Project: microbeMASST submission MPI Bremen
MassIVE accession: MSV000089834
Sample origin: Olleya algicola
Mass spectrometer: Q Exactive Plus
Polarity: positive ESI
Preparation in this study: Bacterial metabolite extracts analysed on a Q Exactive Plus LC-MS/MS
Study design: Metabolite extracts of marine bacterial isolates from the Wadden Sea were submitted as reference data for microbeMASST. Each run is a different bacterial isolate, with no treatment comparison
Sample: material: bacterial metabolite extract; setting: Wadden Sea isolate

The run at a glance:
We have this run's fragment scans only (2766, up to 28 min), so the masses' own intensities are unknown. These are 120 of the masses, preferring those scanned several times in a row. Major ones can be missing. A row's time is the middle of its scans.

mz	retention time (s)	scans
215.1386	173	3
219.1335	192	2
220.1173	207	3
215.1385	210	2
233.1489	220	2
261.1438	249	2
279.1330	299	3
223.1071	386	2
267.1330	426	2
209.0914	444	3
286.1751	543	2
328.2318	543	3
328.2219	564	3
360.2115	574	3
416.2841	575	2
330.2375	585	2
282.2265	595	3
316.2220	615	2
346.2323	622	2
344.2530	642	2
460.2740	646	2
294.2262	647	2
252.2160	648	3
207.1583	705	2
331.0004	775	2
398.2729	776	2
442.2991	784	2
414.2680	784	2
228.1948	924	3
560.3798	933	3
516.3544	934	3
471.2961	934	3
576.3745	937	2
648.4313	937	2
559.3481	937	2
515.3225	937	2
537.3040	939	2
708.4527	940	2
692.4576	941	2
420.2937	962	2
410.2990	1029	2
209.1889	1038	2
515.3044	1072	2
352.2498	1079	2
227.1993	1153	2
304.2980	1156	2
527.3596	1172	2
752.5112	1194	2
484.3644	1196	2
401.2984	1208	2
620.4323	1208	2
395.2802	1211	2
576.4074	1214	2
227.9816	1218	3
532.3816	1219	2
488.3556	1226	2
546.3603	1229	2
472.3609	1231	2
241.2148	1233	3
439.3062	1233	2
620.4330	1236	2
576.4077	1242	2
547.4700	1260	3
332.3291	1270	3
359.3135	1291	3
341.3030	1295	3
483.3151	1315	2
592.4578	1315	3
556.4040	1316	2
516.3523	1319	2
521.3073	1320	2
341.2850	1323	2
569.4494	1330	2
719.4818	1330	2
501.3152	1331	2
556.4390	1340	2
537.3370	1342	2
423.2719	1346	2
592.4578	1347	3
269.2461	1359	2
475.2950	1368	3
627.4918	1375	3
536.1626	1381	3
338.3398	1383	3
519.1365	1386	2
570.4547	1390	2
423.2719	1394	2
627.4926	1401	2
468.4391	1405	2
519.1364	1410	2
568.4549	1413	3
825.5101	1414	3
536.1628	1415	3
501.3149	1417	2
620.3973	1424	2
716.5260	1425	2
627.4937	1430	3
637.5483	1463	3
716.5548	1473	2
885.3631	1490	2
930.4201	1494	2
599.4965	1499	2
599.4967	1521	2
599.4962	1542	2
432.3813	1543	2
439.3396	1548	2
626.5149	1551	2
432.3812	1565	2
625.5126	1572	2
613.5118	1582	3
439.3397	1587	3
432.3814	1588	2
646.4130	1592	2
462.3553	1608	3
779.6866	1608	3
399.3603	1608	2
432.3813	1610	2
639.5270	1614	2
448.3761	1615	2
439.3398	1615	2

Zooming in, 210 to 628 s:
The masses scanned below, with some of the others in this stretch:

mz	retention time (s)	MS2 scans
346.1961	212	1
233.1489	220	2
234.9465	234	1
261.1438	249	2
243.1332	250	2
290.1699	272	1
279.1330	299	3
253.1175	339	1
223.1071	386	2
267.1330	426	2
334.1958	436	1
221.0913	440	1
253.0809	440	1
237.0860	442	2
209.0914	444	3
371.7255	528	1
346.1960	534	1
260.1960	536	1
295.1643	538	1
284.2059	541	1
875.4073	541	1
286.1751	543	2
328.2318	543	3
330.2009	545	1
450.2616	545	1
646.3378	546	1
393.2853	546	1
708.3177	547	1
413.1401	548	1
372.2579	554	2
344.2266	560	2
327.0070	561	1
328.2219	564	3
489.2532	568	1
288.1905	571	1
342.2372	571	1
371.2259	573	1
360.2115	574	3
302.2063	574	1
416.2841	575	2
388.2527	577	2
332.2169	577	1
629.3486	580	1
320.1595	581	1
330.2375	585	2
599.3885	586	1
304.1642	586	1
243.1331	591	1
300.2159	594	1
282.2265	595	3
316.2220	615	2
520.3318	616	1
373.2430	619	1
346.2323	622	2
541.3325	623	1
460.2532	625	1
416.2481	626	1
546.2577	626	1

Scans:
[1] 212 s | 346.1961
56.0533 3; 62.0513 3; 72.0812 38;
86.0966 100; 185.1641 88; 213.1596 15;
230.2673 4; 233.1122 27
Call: Likely formula C15H27N3O6 ([M+H]+, ion C15H28N3O6+). Class: Polypeptides.
Fragment ions: m/z 72.0812 C4H10N+; m/z 86.0966 C5H12N+; m/z 185.1641 C10H21N2O+ (C5H7NO5 lost); m/z 213.1596 C11H21N2O2+ (C4H7NO4 lost); m/z 233.1122 C9H17N2O5+ (C6H11NO lost)

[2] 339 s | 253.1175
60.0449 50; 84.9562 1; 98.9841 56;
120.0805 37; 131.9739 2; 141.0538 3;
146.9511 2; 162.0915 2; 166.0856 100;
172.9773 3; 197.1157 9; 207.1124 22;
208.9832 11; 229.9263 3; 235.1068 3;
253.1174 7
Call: [M+H]+ of C12H16N2O4; probably Ser-phe, NC(CO)C(=O)NC(Cc1ccccc1)C(=O)O or a near isomer. Class: Carboxylic acids and derivatives.
Fragment ions: m/z 60.0449 C2H6NO+ (C10H11NO3 lost); m/z 120.0805 C8H10N+ (C4H7NO4 lost); m/z 166.0856 C9H12NO2+ (C3H5NO2 lost); m/z 207.1124 C11H15N2O2+ (CH2O2 lost); m/z 253.1174 C12H17N2O4+ (precursor)

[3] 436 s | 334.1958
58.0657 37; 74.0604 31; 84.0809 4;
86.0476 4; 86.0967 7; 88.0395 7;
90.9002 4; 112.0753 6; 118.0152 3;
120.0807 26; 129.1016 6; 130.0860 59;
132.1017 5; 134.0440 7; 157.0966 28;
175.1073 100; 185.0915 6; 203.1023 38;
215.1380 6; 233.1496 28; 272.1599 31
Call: Tentatively Thr-Thr-Leu, CC(C)CC(NC(=O)C(NC(=O)C(N)C(C)O)C(C)O)C(=O)O or a related isomer (C14H27N3O6, [M+H]+).
Fragment ions: m/z 58.0657 C3H8N+; m/z 74.0604 C3H8NO+; m/z 84.0809 C5H10N+; m/z 86.0967 C5H12N+; m/z 88.0395 C3H6NO2+; m/z 112.0753 C6H10NO+; m/z 120.0807 C8H10N+; m/z 129.1016 C6H13N2O+; m/z 130.0860 C6H12NO2+; m/z 132.1017 C6H14NO2+; m/z 134.0440 C4H8NO4+; m/z 157.0966 C7H13N2O2+ (C7H15NO4 lost); m/z 175.1073 C7H15N2O3+ (C7H13NO3 lost); m/z 185.0915 C8H13N2O3+ (C6H15NO3 lost); m/z 203.1023 C8H15N2O4+ (C6H13NO2 lost); m/z 215.1380 C10H19N2O3+ (C4H9NO3 lost); m/z 233.1496 C10H21N2O4+ (C4H7NO2 lost); m/z 272.1599 C12H22N3O4+ (C2H6O2 lost)
Candidates for C14H27N3O6 [M+H]+, with the chance of each: Thr-Thr-Leu, CC(C)CC(NC(=O)C(NC(=O)C(N)C(C)O)C(C)O)C(=O)O (15%); Thr-Thr-Ile, CCC(C)C(NC(=O)C(NC(=O)C(N)C(C)O)C(C)O)C(=O)O (11%); none of these (74%)

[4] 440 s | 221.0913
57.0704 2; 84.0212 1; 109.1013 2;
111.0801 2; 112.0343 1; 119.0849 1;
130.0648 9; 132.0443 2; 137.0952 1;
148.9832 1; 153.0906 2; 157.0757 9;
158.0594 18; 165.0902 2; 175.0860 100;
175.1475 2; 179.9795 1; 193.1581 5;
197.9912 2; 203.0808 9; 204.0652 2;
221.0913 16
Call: [M+H]+ of C11H12N2O3; best candidate, uncertain: Oxindolylalanine, NC(CC1C(=O)Nc2ccccc21)C(=O)O.
Fragment ions: m/z 130.0648 C9H8N+ (C2H5NO3 lost); m/z 157.0757 C10H9N2+ (CH2O2 + H2O lost); m/z 158.0594 C10H8NO+ (CH5NO2 lost); m/z 175.0860 C10H11N2O+ (CH2O2 lost); m/z 203.0808 C11H11N2O2+ (H2O lost); m/z 221.0913 C11H13N2O3+ (precursor)
Candidates for C11H12N2O3 [M+H]+, with the chance of each: Oxindolylalanine, NC(CC1C(=O)Nc2ccccc21)C(=O)O (63%); O=C(O)C1CC2c3ccccc3NOC2N1 (4%); 2-(3-amino-2-oxo-3,4-dihydro-1H-quinolin-4-yl)acetic acid, NC1C(=O)Nc2ccccc2C1CC(=O)O (4%); O=C(O)C1CC2(O)c3ccccc3NC2N1 (3%); none of these (26%)

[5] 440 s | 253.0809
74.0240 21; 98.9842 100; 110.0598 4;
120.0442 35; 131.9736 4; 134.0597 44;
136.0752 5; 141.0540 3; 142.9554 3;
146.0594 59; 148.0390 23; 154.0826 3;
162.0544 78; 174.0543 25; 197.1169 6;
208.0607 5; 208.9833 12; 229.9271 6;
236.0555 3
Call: Likely formula C11H12N2O5 ([M+H]+, ion C11H13N2O5+).
Fragment ions: m/z 74.0240 C2H4NO2+ (C9H9NO3 lost); m/z 120.0442 C7H6NO+ (C4H7NO4 lost); m/z 134.0597 C8H8NO+ (C3H5NO4 lost); m/z 136.0752 C8H10NO+ (C3H3NO4 lost); m/z 146.0594 C9H8NO+ (C2H5NO4 lost); m/z 148.0390 C8H6NO2+ (C3H7NO3 lost); m/z 162.0544 C9H8NO2+ (C2H5NO3 lost); m/z 174.0543 C10H8NO2+ (CH5NO3 lost); m/z 208.0607 C10H10NO4+ (CH3NO lost)
Candidates for C11H12N2O5 [M+H]+, with the chance of each: 5-Hydroxy-N-formylkynurenine, NC(CC(=O)c1cc(O)ccc1NC=O)C(=O)O (34%); gamma-Glutaminyl-3,4-benzoquinone, NC(=O)CCC(NC1=CC(=O)C(=O)C=C1)C(=O)O (13%); 2-amino-4-[2-(carboxyamino)phenyl]-4-oxobutanoic acid, NC(CC(=O)c1ccccc1NC(=O)O)C(=O)O (5%); none of these (48%)

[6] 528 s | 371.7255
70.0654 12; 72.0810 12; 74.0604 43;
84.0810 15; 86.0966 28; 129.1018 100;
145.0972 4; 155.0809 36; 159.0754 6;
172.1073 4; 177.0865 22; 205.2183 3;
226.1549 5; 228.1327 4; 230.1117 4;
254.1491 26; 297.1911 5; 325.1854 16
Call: By mass alone: 159.0754 C6H11N2O3+, 86.0966 C5H12N+, 84.0810 C5H10N+, 74.0604 C3H8NO+, 72.0810 C4H10N+, 70.0654 C4H8N+.

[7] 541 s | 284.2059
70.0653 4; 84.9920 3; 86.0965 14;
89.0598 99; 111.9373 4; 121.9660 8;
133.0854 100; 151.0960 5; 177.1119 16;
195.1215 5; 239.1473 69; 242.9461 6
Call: [M+NH4]+ of C12H26O6; best candidate, uncertain: 3,6,9,12,15-Pentaoxaheptadecan-1-ol, CCOCCOCCOCCOCCOCCO. Class: Organooxygen compounds.
Fragment ions: m/z 89.0598 C4H9O2+; m/z 133.0854 C6H13O3+; m/z 151.0960 C6H15O4+ (C6H15NO2 lost); m/z 195.1215 C8H19O5+ (C4H11NO lost); m/z 239.1473 C10H23O6+ (C2H7N lost)
Candidates for C12H26O6 [M+NH4]+, with the chance of each: 3,6,9,12,15-Pentaoxaheptadecan-1-ol, CCOCCOCCOCCOCCOCCO (54%); none of these (46%)

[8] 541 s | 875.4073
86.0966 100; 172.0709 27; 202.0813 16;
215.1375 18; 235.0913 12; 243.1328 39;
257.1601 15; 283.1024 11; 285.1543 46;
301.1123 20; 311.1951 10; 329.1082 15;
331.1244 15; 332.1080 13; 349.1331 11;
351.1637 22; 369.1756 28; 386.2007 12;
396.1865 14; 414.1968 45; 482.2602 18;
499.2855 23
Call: By mass alone: 172.0709 C6H10N3O3+, 86.0966 C5H12N+.

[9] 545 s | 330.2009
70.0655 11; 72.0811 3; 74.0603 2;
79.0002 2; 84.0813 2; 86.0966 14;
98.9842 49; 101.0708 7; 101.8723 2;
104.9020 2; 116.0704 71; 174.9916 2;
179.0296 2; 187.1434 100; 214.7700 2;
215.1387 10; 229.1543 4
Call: Likely formula C15H27N3O5 ([M+H]+, ion C15H28N3O5+). Class: Carboxylic acids and derivatives.
Fragment ions: m/z 70.0655 C4H8N+; m/z 86.0966 C5H12N+; m/z 101.0708 C4H9N2O+; m/z 116.0704 C5H10NO2+; m/z 187.1434 C9H19N2O2+ (C6H9NO3 lost); m/z 215.1387 C10H19N2O3+ (C5H9NO2 lost)
Candidates for C15H27N3O5 [M+H]+, with the chance of each: Thr-Ile-Pro, CCC(C)C(NC(=O)C(N)C(C)O)C(=O)N1CCCC1C(=O)O (17%); Thr-Leu-Pro, CC(C)CC(NC(=O)C(N)C(C)O)C(=O)N1CCCC1C(=O)O (9%); none of these (74%)

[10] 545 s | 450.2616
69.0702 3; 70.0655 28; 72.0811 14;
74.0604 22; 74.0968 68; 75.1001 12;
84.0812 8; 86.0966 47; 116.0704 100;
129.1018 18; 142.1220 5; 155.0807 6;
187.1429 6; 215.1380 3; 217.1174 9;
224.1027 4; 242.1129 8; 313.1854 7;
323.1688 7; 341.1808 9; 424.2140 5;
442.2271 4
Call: By mass alone: 116.0704 C5H10NO2+, 86.0966 C5H12N+, 84.0812 C5H10N+, 74.0968 C4H12N+, 74.0604 C3H8NO+, 72.0811 C4H10N+, 70.0655 C4H8N+.

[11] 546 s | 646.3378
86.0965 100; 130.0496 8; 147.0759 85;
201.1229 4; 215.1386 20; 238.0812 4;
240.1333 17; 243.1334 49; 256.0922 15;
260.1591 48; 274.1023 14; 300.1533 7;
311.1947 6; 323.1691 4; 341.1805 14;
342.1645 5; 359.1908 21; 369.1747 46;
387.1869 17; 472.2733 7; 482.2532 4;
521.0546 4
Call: Best ion formula, uncertain: C27H48N7O11+.
Fragment ions: m/z 86.0965 C5H12N+; m/z 130.0496 C5H8NO3+; m/z 147.0759 C5H11N2O3+; m/z 201.1229 C9H17N2O3+; m/z 215.1386 C10H19N2O3+; m/z 238.0812 C10H12N3O4+; m/z 240.1333 C11H18N3O3+; m/z 243.1334 C11H19N2O4+; m/z 256.0922 C10H14N3O5+; m/z 260.1591 C11H22N3O4+; m/z 274.1023 C10H16N3O6+; m/z 342.1645 C15H24N3O6+

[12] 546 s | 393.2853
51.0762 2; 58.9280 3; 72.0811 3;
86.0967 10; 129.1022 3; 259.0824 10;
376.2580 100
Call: Candidate ion formulas, none certain: C21H37N4O3+, score 0.80. The first would be C21H36N4O3 as [M+H]+. Assuming C21H37N4O3+: fragments: 376.2580 C21H34N3O3+, 86.0967 C5H12N+.

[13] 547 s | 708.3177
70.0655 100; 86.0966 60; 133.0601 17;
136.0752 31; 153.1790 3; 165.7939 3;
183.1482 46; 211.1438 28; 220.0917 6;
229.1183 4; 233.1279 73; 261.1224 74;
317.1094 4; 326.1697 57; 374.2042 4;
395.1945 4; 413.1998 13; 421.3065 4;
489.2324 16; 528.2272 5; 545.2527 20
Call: By mass alone: 86.0966 C5H12N+, 70.0655 C4H8N+.

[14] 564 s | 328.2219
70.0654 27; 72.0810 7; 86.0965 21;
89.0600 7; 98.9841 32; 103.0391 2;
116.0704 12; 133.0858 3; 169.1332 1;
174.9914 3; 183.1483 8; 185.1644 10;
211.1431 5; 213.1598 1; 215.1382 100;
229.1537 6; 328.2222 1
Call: Likely formula C16H29N3O4 ([M+H]+, ion C16H30N3O4+).
Fragment ions: m/z 70.0654 C4H8N+; m/z 72.0810 C4H10N+; m/z 86.0965 C5H12N+; m/z 116.0704 C5H10NO2+; m/z 183.1483 C10H19N2O+ (C6H11NO3 lost); m/z 185.1644 C10H21N2O+ (C6H9NO3 lost); m/z 211.1431 C11H19N2O2+ (C5H11NO2 lost); m/z 215.1382 C10H19N2O3+ (C6H11NO lost); m/z 229.1537 C11H21N2O3+ (C5H9NO lost); m/z 328.2222 C16H30N3O4+ (precursor)
Candidates for C16H29N3O4 [M+H]+, with the chance of each: Ile-Pro-Val, CCC(C)C(N)C(=O)N1CCCC1C(=O)NC(C(=O)O)C(C)C (28%); Leu-Pro-Val, CC(C)CC(N)C(=O)N1CCCC1C(=O)NC(C(=O)O)C(C)C (10%); CCC(C)C(NC(=O)C1CCCN1C(=O)C(N)C(C)C)C(=O)O (3%); none of these (59%)

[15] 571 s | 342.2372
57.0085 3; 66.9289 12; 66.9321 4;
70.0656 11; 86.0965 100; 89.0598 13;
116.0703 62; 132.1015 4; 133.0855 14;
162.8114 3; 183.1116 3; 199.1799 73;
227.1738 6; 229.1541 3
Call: Tentatively Ile-Ile-Pro, CCC(C)C(N)C(=O)NC(C(=O)N1CCCC1C(=O)O)C(C)CC or a related isomer (C17H31N3O4, [M+H]+). Class: Carboxylic acids and derivatives.
Fragment ions: m/z 70.0656 C4H8N+; m/z 86.0965 C5H12N+; m/z 116.0703 C5H10NO2+; m/z 132.1015 C6H14NO2+; m/z 199.1799 C11H23N2O+ (C6H9NO3 lost)
Candidates for C17H31N3O4 [M+H]+, with the chance of each: Ile-Ile-Pro, CCC(C)C(N)C(=O)NC(C(=O)N1CCCC1C(=O)O)C(C)CC (25%); Ile-Leu-Pro, CCC(C)C(N)C(=O)NC(CC(C)C)C(=O)N1CCCC1C(=O)O (8%); Leu-Ile-Pro, CCC(C)C(NC(=O)C(N)CC(C)C)C(=O)N1CCCC1C(=O)O (5%); Leu-Leu-Pro, CC(C)CC(N)C(=O)NC(CC(C)C)C(=O)N1CCCC1C(=O)O (5%); none of these (57%)

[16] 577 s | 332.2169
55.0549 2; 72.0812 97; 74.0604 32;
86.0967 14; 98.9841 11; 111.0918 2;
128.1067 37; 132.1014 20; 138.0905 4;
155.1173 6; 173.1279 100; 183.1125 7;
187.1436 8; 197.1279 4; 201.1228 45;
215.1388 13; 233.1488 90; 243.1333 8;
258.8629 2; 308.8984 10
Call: Likely formula C15H29N3O5 ([M+H]+, ion C15H30N3O5+). Class: Polypeptides.
Fragment ions: m/z 72.0812 C4H10N+; m/z 74.0604 C3H8NO+; m/z 86.0967 C5H12N+; m/z 128.1067 C7H14NO+; m/z 132.1014 C6H14NO2+; m/z 155.1173 C8H15N2O+ (C7H15NO4 lost); m/z 173.1279 C8H17N2O2+ (C7H13NO3 lost); m/z 183.1125 C9H15N2O2+ (C6H15NO3 lost); m/z 187.1436 C9H19N2O2+ (C6H11NO3 lost); m/z 201.1228 C9H17N2O3+ (C6H13NO2 lost); m/z 215.1388 C10H19N2O3+ (C5H11NO2 lost); m/z 233.1488 C10H21N2O4+ (C5H9NO lost); m/z 243.1333 C11H19N2O4+ (C4H11NO lost)
Candidates for C15H29N3O5 [M+H]+, with the chance of each: Val-Thr-Leu, CC(C)CC(NC(=O)C(NC(=O)C(N)C(C)C)C(C)O)C(=O)O (16%); Val-Thr-Ile, CCC(C)C(NC(=O)C(NC(=O)C(N)C(C)C)C(C)O)C(=O)O (6%); none of these (78%)

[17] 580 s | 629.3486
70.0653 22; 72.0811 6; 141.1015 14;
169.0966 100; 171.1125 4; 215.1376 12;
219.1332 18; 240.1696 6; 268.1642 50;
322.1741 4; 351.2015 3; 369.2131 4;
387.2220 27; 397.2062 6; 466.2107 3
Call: By mass alone: 72.0811 C4H10N+, 70.0653 C4H8N+.

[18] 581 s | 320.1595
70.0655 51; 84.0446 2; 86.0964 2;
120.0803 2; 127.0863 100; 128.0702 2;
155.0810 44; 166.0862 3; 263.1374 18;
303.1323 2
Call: [M+H]+ of C16H21N3O4; probably Gly-Pro-Phe, NCC(=O)N1CCCC1C(=O)NC(Cc1ccccc1)C(=O)O or a near isomer. Class: Polypeptides.
Fragment ions: m/z 70.0655 C4H8N+; m/z 127.0863 C6H11N2O+ (C10H11NO3 lost); m/z 155.0810 C7H11N2O2+ (C9H11NO2 lost); m/z 263.1374 C14H19N2O3+ (C2H3NO lost)

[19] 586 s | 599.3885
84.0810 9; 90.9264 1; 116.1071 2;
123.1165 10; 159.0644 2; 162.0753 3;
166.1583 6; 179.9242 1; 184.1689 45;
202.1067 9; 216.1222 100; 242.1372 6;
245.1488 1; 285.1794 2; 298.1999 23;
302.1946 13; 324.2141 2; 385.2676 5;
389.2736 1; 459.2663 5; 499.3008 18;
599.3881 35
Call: Candidate ion formulas, none certain: C31H55N2O9+, score 0.13. By mass alone: 166.1583 C11H20N+, 123.1165 C9H15+, 84.0810 C5H10N+.

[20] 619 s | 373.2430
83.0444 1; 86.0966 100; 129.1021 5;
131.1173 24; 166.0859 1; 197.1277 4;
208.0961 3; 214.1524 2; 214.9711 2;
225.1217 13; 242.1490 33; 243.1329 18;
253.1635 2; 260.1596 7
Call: Tentatively Gln-Leu-Ile, CCC(C)C(NC(=O)C(CC(C)C)NC(=O)C(N)CCC(N)=O)C(=O)O or a related isomer (C17H32N4O5, [M+H]+).
Fragment ions: m/z 86.0966 C5H12N+; m/z 129.1021 C6H13N2O+; m/z 131.1173 C6H15N2O+; m/z 242.1490 C11H20N3O3+ (C6H13NO2 lost); m/z 243.1329 C11H19N2O4+ (C6H14N2O lost); m/z 260.1596 C11H22N3O4+ (C6H11NO lost)

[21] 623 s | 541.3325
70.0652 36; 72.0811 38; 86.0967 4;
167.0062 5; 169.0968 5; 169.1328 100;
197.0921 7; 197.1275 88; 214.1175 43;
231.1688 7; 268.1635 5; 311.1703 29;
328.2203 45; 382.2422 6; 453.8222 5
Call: By mass alone: 72.0811 C4H10N+, 70.0652 C4H8N+.

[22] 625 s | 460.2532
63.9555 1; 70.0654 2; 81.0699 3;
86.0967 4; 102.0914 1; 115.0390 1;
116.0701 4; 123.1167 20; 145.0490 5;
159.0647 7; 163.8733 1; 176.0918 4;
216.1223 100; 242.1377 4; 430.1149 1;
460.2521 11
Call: Best ion formula, uncertain: C22H38NO9+.
Fragment ions: m/z 86.0967 C5H12N+; m/z 116.0701 C5H10NO2+; m/z 123.1167 C9H15+; m/z 145.0490 C6H9O4+; m/z 159.0647 C7H11O4+; m/z 216.1223 C10H18NO4+; m/z 242.1377 C12H20NO4+; m/z 460.2521 C22H38NO9+ (precursor)

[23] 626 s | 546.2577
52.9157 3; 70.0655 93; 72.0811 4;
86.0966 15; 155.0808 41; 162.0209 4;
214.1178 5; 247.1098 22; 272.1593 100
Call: By mass alone: 86.0966 C5H12N+, 70.0655 C4H8N+.

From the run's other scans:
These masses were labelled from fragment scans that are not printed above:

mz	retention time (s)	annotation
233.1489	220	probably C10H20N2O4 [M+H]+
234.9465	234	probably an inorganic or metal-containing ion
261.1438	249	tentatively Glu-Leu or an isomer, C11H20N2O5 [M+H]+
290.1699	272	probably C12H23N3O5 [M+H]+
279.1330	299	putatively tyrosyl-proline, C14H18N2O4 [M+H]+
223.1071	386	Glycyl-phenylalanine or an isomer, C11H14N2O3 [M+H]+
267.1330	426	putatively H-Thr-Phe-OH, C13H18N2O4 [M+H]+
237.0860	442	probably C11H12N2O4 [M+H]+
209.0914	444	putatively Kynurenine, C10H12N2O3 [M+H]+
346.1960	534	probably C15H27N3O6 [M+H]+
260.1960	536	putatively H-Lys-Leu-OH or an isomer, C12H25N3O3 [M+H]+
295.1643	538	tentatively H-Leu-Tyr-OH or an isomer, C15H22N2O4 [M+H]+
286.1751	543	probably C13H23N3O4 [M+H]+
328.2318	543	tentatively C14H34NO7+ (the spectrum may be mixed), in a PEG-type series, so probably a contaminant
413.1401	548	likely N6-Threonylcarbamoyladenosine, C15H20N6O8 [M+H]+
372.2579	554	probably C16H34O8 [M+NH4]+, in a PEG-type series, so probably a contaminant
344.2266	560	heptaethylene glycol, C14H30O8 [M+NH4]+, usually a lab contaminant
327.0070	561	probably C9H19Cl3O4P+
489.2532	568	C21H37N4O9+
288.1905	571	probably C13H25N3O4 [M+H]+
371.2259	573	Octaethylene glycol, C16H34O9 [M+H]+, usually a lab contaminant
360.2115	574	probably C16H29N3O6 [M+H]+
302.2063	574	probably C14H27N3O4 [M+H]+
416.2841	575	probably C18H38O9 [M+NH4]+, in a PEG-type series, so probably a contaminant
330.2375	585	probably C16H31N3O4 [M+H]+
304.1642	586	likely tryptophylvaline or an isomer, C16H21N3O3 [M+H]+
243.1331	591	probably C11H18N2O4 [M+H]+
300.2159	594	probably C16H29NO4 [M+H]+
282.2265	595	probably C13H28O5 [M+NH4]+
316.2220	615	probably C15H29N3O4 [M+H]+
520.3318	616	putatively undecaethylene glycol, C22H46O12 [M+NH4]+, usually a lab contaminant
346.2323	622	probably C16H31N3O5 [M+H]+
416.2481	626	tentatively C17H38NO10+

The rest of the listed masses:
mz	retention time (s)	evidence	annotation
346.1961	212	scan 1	probably C15H27N3O6 [M+H]+
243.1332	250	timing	probably [M+H-H2O]+ of the molecule that gives 261.1438 (tentatively Glu-Leu or an isomer)
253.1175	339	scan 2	likely Ser-phe or an isomer, C12H16N2O4 [M+H]+
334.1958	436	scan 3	tentatively Thr-Thr-Leu or an isomer, C14H27N3O6 [M+H]+
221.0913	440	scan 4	tentatively Oxindolylalanine, C11H12N2O3 [M+H]+
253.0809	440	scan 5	probably C11H12N2O5 [M+H]+
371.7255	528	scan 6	unknown
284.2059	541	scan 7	tentatively 3,6,9,12,15-Pentaoxaheptadecan-1-ol, C12H26O6 [M+NH4]+, usually a lab contaminant
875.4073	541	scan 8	unknown
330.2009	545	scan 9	probably C15H27N3O5 [M+H]+
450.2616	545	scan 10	unknown
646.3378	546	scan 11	tentatively C27H48N7O11+
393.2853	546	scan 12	unknown
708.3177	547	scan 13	unknown
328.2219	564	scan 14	probably C16H29N3O4 [M+H]+
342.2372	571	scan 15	tentatively Ile-Ile-Pro or an isomer, C17H31N3O4 [M+H]+
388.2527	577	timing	probably [M+NH4]+ of the molecule that gives 371.2259 (Octaethylene glycol), usually a lab contaminant
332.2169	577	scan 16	probably C15H29N3O5 [M+H]+
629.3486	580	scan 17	unknown
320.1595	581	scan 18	likely Gly-Pro-Phe or an isomer, C16H21N3O4 [M+H]+
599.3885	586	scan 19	unknown
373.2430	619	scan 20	tentatively Gln-Leu-Ile or an isomer, C17H32N4O5 [M+H]+
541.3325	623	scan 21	unknown
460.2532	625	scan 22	tentatively C22H38NO9+
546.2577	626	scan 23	unknown

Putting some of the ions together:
- At 249 s, 2 masses probably come from one molecule, tentatively Glu-Leu or an isomer (C11H20N2O5): 261.1438 [M+H]+ and 243.1332 [M+H-H2O]+.
- At 573 s, 2 masses probably come from one molecule, Octaethylene glycol (C16H34O9), usually a lab contaminant: 371.2259 [M+H]+ and 388.2527 [M+NH4]+.